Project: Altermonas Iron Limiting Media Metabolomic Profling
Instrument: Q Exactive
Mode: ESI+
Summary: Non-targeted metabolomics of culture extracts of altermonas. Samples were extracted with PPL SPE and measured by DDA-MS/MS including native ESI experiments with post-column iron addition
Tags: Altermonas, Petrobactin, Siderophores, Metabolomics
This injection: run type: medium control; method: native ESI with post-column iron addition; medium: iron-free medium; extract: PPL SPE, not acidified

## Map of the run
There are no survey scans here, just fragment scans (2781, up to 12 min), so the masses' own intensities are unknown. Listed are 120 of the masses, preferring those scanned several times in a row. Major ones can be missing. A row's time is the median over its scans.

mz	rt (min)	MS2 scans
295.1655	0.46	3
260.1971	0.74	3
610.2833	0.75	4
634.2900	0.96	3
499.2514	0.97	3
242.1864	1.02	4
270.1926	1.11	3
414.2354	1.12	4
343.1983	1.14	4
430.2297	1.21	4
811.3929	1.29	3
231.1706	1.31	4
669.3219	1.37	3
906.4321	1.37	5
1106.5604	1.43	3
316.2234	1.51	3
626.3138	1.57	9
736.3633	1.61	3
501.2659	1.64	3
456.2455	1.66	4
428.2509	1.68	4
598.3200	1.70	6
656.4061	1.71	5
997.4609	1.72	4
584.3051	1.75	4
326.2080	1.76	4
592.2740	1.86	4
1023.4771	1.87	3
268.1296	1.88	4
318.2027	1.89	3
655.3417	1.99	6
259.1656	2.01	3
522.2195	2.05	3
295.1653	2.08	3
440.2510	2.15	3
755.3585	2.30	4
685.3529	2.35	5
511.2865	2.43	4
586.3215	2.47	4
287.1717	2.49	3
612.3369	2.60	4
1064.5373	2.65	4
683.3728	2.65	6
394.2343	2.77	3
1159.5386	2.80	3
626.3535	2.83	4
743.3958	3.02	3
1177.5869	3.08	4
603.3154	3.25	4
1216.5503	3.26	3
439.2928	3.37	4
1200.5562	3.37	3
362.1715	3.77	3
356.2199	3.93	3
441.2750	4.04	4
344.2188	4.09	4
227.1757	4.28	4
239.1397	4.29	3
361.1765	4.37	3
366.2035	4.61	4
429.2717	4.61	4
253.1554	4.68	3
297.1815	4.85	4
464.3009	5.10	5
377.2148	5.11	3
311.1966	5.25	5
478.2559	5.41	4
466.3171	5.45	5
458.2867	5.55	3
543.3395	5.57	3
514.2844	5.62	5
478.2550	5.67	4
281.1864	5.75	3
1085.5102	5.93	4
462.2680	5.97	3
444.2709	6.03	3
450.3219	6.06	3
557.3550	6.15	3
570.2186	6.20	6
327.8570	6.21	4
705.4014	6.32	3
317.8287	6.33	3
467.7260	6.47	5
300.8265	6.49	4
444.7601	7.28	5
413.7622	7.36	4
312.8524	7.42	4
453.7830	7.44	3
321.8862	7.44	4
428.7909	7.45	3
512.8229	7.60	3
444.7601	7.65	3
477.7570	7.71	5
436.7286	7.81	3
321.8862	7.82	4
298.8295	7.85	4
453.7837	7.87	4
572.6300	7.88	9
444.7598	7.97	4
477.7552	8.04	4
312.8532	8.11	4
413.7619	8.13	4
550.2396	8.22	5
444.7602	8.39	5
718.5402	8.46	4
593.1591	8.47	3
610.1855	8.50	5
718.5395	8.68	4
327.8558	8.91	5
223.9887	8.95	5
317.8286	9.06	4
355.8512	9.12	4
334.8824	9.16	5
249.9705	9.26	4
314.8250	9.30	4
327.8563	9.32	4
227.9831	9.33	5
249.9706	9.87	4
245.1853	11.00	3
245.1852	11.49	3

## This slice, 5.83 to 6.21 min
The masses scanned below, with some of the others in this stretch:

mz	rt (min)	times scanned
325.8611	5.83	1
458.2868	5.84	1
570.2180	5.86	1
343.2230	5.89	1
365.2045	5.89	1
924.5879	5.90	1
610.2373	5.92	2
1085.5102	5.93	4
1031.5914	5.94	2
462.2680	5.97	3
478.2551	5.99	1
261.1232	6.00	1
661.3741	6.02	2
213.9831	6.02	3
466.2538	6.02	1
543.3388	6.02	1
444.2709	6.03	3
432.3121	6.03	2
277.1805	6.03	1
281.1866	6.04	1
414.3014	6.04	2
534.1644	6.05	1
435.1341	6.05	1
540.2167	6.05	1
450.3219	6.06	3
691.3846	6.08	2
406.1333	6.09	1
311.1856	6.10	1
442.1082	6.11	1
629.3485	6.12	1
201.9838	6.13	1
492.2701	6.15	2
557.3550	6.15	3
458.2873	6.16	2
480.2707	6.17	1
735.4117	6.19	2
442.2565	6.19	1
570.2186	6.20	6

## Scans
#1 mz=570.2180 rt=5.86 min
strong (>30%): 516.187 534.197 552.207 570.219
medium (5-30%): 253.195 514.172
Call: The ion is best explained as C26H36NO13+.
Peak formulas, by exact mass:
- 253.195 C19H25+
- 516.187 C26H30NO10+ (loss of 3 H2O)
- 534.197 C26H32NO11+ (loss of 2 H2O)
- 552.207 C26H34NO12+ (loss of H2O)
- 570.219 precursor

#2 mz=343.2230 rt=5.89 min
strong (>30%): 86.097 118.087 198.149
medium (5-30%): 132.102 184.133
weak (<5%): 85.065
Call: Ion C17H31N2O5+, likely [M+H]+ of C17H30N2O5; structure open. Confidence 1.00. Class: Carboxylic acids and derivatives.
Peak formulas, by exact mass:
- 85.065 C5H9O+
- 86.097 C5H12N+
- 118.087 C5H12NO2+
- 132.102 C6H14NO2+
- 184.133 C10H18NO2+ (loss of C7H13NO3)
- 198.149 C11H20NO2+ (loss of C6H11NO3)
Structure candidates for C17H30N2O5 [M+H]+, most likely first:
- 7% CC(C)CC(=O)C(=O)NC(CC(C)C)C(=O)NC(C(=O)O)C(C)C (in silico)
- 3% CCC(C)C(=O)C(=O)NC(CC(C)C)C(=O)NC(C(=O)O)C(C)C (in silico)
- 90% not listed

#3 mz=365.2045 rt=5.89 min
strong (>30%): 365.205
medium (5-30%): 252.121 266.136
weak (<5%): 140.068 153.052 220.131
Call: Comes out with scan 2, and together they fit one molecule, C17H30N2O5, as [M+H]+ there and [M+Na]+ here. So this ion is probably C17H30N2NaO5+.
Peak formulas, by exact mass:
- 140.068 C5H11NNaO2+
- 153.052 C6H10NaO3+
- 220.131 C11H19NNaO2+ (loss of C6H11NO3)
- 252.121 C11H19NNaO4+ (loss of C6H11NO)
- 266.136 C12H21NNaO4+ (loss of C5H9NO)
- 365.205 precursor
Structure candidates for C17H30N2O5 [M+Na]+, most likely first:
- 10% CC(C)CC(=O)C(=O)NC(CC(C)C)C(=O)NC(C(=O)O)C(C)C (in silico)
- 6% CCC(C)C(NC(=O)C(=O)CC(C)C)C(=O)NC(C(=O)O)C(C)C (in silico)
- 84% not listed

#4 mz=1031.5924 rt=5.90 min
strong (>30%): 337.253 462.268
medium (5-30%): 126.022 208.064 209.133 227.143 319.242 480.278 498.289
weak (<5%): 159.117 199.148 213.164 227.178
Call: The ion is C52H91N2O14S2+. Confidence 1.00. Class: Steroids and steroid derivatives.
Peak formulas, by exact mass:
- 126.022 C2H8NO3S+
- 208.064 C7H14NO4S+
- 213.164 C16H21+
- 227.143 C16H19O+
- 462.268 C26H40NO4S+

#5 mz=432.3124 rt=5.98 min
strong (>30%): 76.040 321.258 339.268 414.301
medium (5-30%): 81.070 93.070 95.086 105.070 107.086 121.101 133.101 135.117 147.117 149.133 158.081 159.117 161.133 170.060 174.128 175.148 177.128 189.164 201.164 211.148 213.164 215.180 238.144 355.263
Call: Putatively Glycoursodeoxycholic acid (C26H43NO5, [M+H-H2O]+): CC(CCC(=O)NCC(=O)O)C1CCC2C3C(O)CC4CC(O)CCC4(C)C3CCC12C. Belongs to Lipids and lipid-like molecules / Steroids and steroid derivatives.
Peak formulas, by exact mass:
- 76.040 C2H6NO2+
- 81.070 C6H9+
- 93.070 C7H9+
- 95.086 C7H11+
- 105.070 C8H9+
- 107.086 C8H11+
- 121.101 C9H13+
- 133.101 C10H13+
- 135.117 C10H15+
- 147.117 C11H15+
- 149.133 C11H17+
- 158.081 C7H12NO3+
- 159.117 C12H15+
- 161.133 C12H17+
- 175.148 C13H19+
- 177.128 C12H17O+
- 189.164 C14H21+
- 201.164 C15H21+
- 211.148 C16H19+
- 213.164 C16H21+
- 215.180 C16H23+
- 238.144 C13H20NO3+ (loss of C13H22O)
- 321.258 C24H33+
- 339.268 C24H35O+ (loss of C2H7NO3)
- 414.301 C26H40NO3+ (loss of H2O)

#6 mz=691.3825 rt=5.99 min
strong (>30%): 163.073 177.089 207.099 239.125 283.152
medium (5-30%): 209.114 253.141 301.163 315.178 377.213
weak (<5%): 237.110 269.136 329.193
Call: Tentative formulas, best first: C39H56NaO9+, score 0.10.

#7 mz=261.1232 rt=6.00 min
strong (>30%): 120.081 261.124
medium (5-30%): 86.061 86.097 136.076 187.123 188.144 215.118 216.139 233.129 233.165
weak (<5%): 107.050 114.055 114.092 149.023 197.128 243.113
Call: The ion is C14H17N2O3+. Confidence 1.00. Class: Carboxylic acids and derivatives.
Peak formulas, by exact mass:
- 86.061 C4H8NO+ (loss of C10H9NO2)
- 86.097 C5H12N+ (loss of C9H5NO3)
- 107.050 C7H7O+ (loss of C7H10N2O2)
- 114.055 C5H8NO2+ (loss of C9H9NO)
- 120.081 C8H10N+ (loss of C6H7NO3)
- 136.076 C8H10NO+ (loss of C6H7NO2)
- 187.123 C12H15N2+ (loss of C2H2O3)
- 215.118 C13H15N2O+ (loss of CH2O2)
- 233.129 C13H17N2O2+ (loss of CO)
- 243.113 C14H15N2O2+ (loss of H2O)
- 261.124 precursor

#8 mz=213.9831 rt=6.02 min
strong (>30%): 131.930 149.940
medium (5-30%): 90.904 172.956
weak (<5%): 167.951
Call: Likely inorganic or metal-containing ion. Confidence 0.80.

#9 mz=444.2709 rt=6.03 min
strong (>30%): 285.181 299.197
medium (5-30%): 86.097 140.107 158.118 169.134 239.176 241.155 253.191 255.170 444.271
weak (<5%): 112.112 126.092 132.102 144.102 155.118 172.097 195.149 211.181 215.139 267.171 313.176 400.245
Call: Ion C21H38N3O7+, likely [M+H]+ of C21H37N3O7; structure open. Confidence 0.87. Class: Carboxylic acids and derivatives.
Peak formulas, by exact mass:
- 86.097 C5H12N+
- 112.112 C7H14N+
- 126.092 C7H12NO+
- 140.107 C8H14NO+
- 155.118 C8H15N2O+
- 158.118 C8H16NO2+
- 169.134 C9H17N2O+
- 195.149 C11H19N2O+
- 239.176 C13H23N2O2+
- 241.155 C12H21N2O3+
- 253.191 C14H25N2O2+ (loss of C7H13NO5)
- 255.170 C13H23N2O3+ (loss of C8H15NO4)
- 285.181 C14H25N2O4+ (loss of C7H13NO3)
- 299.197 C15H27N2O4+ (loss of C6H11NO3)
- 444.271 precursor

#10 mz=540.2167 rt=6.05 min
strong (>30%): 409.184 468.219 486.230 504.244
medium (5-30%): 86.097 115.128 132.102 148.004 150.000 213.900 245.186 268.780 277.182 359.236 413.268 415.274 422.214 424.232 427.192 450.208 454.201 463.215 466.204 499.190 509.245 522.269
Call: By mass alone: 132.102 C6H14NO2+, 86.097 C5H12N+.

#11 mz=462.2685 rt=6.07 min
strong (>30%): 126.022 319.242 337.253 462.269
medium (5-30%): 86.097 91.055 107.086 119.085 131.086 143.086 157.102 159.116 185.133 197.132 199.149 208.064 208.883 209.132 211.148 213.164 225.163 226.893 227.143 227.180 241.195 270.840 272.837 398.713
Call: Tentative composition C26H40NO4S+. Confidence 0.59.
Peak formulas, by exact mass:
- 86.097 C5H12N+
- 91.055 C7H7+
- 107.086 C8H11+
- 119.085 C9H11+
- 126.022 C2H8NO3S+
- 131.086 C10H11+
- 143.086 C11H11+
- 157.102 C12H13+
- 159.116 C12H15+
- 185.133 C14H17+
- 199.149 C15H19+
- 208.064 C7H14NO4S+
- 209.132 C16H17+
- 211.148 C16H19+
- 213.164 C16H21+
- 225.163 C17H21+
- 227.143 C16H19O+
- 227.180 C17H23+
- 241.195 C18H25+
- 319.242 C24H31+
- 337.253 C24H33O+ (loss of C2H7NO3S)
- 462.269 precursor

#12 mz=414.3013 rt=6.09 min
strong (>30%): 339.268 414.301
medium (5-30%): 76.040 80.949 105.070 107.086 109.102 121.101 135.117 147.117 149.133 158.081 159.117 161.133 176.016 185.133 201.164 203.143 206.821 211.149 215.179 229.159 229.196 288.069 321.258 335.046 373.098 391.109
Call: Comes out with scan 5, and together they fit one molecule, C26H43NO5, as [M+H-H2O]+ there and [M+H-2H2O]+ here. So this ion is probably C26H40NO3+.
Peak formulas, by exact mass:
- 76.040 C2H6NO2+
- 105.070 C8H9+
- 107.086 C8H11+
- 109.102 C8H13+
- 121.101 C9H13+
- 135.117 C10H15+
- 147.117 C11H15+
- 149.133 C11H17+
- 158.081 C7H12NO3+
- 159.117 C12H15+
- 161.133 C12H17+
- 185.133 C14H17+
- 201.164 C15H21+
- 203.143 C14H19O+
- 211.149 C16H19+
- 215.179 C16H23+ (loss of C10H17NO3)
- 229.159 C16H21O+ (loss of C10H19NO2)
- 229.196 C17H25+ (loss of C9H15NO3)
- 321.258 C24H33+ (loss of C2H7NO3)
- 339.268 C24H35O+ (loss of C2H5NO2)
- 414.301 precursor

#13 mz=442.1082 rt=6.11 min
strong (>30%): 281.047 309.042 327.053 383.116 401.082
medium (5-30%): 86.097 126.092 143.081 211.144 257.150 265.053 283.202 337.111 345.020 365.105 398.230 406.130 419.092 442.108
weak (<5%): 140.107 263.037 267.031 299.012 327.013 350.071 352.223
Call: By mass alone: 143.081 C6H11N2O2+, 126.092 C7H12NO+, 86.097 C5H12N+.

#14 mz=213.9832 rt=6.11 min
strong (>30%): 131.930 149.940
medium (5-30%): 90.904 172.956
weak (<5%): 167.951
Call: Likely inorganic or metal-containing ion. Confidence 0.80.

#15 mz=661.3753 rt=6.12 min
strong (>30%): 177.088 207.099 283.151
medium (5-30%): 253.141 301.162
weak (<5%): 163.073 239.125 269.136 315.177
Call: Tentative formulas, best first: C31H58NaO13+, score 0.21.

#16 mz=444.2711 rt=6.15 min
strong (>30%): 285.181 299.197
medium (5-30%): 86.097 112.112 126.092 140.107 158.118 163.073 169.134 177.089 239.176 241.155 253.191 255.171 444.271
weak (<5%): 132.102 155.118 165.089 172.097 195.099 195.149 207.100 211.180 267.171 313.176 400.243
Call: Ion C21H38N3O7+, likely [M+H]+ of C21H37N3O7; structure open. Confidence 0.86. Class: Carboxylic acids and derivatives.
Peak formulas, by exact mass:
- 86.097 C5H12N+
- 112.112 C7H14N+
- 126.092 C7H12NO+
- 132.102 C6H14NO2+
- 140.107 C8H14NO+
- 158.118 C8H16NO2+
- 169.134 C9H17N2O+
- 195.149 C11H19N2O+
- 211.180 C12H23N2O+
- 239.176 C13H23N2O2+
- 241.155 C12H21N2O3+
- 253.191 C14H25N2O2+ (loss of C7H13NO5)
- 255.171 C13H23N2O3+ (loss of C8H15NO4)
- 285.181 C14H25N2O4+ (loss of C7H13NO3)
- 299.197 C15H27N2O4+ (loss of C6H11NO3)
- 444.271 precursor

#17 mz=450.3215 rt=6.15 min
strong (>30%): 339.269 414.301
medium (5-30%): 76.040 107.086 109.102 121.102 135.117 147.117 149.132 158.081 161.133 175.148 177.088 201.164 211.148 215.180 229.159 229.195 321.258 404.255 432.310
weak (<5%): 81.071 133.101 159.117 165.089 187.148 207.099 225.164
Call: Comes out with scan 5, and together they fit one molecule, C26H43NO5, as [M+H-H2O]+ there and [M+H]+ here. [M+H]+ of C26H43NO5: Glycoursodeoxycholic acid, CC(CCC(=O)NCC(=O)O)C1CCC2C3C(O)CC4CC(O)CCC4(C)C3CCC12C, or an isomer much like it. Confidence 0.97. Class: Steroids and steroid derivatives.
Peak formulas, by exact mass:
- 76.040 C2H6NO2+
- 81.071 C6H9+
- 107.086 C8H11+
- 109.102 C8H13+
- 121.102 C9H13+
- 133.101 C10H13+
- 135.117 C10H15+
- 147.117 C11H15+
- 149.132 C11H17+
- 158.081 C7H12NO3+
- 159.117 C12H15+
- 161.133 C12H17+
- 175.148 C13H19+
- 187.148 C14H19+
- 201.164 C15H21+
- 211.148 C16H19+
- 215.180 C16H23+
- 225.164 C17H21+
- 229.159 C16H21O+
- 229.195 C17H25+
- 321.258 C24H33+
- 339.269 C24H35O+
- 404.255 C24H36O5+•
- 414.301 C26H40NO3+ (loss of 2 H2O)
- 432.310 C26H42NO4+ (loss of H2O)

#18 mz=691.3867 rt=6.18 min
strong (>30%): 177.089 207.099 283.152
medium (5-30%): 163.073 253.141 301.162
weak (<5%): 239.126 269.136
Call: Tentative formulas, best first: C32H60NaO14+, score 0.29.

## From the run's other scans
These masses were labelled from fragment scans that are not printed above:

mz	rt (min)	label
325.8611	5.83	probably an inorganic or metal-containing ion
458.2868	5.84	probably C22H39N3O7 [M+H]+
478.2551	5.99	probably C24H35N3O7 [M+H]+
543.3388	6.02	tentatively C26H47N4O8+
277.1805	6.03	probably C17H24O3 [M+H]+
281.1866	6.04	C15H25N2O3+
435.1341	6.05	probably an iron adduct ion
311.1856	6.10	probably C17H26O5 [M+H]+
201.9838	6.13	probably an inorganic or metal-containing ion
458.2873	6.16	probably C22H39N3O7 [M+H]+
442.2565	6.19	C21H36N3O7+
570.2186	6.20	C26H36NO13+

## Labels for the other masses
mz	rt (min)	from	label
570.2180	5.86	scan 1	C26H36NO13+
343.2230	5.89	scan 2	probably C17H30N2O5 [M+H]+
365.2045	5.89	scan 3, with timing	probably [M+Na]+ of the molecule that gives 343.2230 (C17H30N2O5)
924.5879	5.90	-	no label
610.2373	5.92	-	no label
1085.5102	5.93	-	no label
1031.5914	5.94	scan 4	C52H91N2O14S2+
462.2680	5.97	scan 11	tentatively C26H40NO4S+
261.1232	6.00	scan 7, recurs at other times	C14H17N2O3+ (perhaps background, or a peak's tail)
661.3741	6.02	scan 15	no label
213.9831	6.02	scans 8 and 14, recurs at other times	probably an inorganic or metal-containing ion (perhaps background, or a peak's tail)
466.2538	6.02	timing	probably [M+Na]+ of the molecule that gives 444.2709 (C21H37N3O7)
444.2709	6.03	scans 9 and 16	probably C21H37N3O7 [M+H]+
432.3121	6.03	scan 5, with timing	probably [M+H-H2O]+ of the molecule that gives 450.3219 (Glycoursodeoxycholic acid or an isomer)
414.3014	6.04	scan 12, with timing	probably [M+H-2H2O]+ of the molecule that gives 450.3219 (Glycoursodeoxycholic acid or an isomer)
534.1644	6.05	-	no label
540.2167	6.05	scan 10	no label
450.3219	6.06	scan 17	Glycoursodeoxycholic acid or an isomer, C26H43NO5 [M+H]+
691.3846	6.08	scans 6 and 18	no label
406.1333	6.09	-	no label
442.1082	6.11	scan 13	no label
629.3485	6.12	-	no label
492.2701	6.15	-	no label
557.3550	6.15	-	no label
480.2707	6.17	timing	probably [M+Na]+ of the molecule that gives 458.2873 (C22H39N3O7)
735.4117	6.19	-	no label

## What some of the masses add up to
- At 5.89 min, 2 masses probably come from one molecule, C17H30N2O5: 343.2230 [M+H]+ and 365.2045 [M+Na]+.
- At 6.03 min, 2 masses probably come from one molecule, C21H37N3O7: 444.2709 [M+H]+ and 466.2538 [M+Na]+.
- At 6.06 min, 3 masses probably come from one molecule, Glycoursodeoxycholic acid or an isomer (C26H43NO5): 450.3219 [M+H]+, 432.3121 [M+H-H2O]+ and 414.3014 [M+H-2H2O]+.
- At 6.16 min, 2 masses probably come from one molecule, C22H39N3O7: 458.2873 [M+H]+ and 480.2707 [M+Na]+.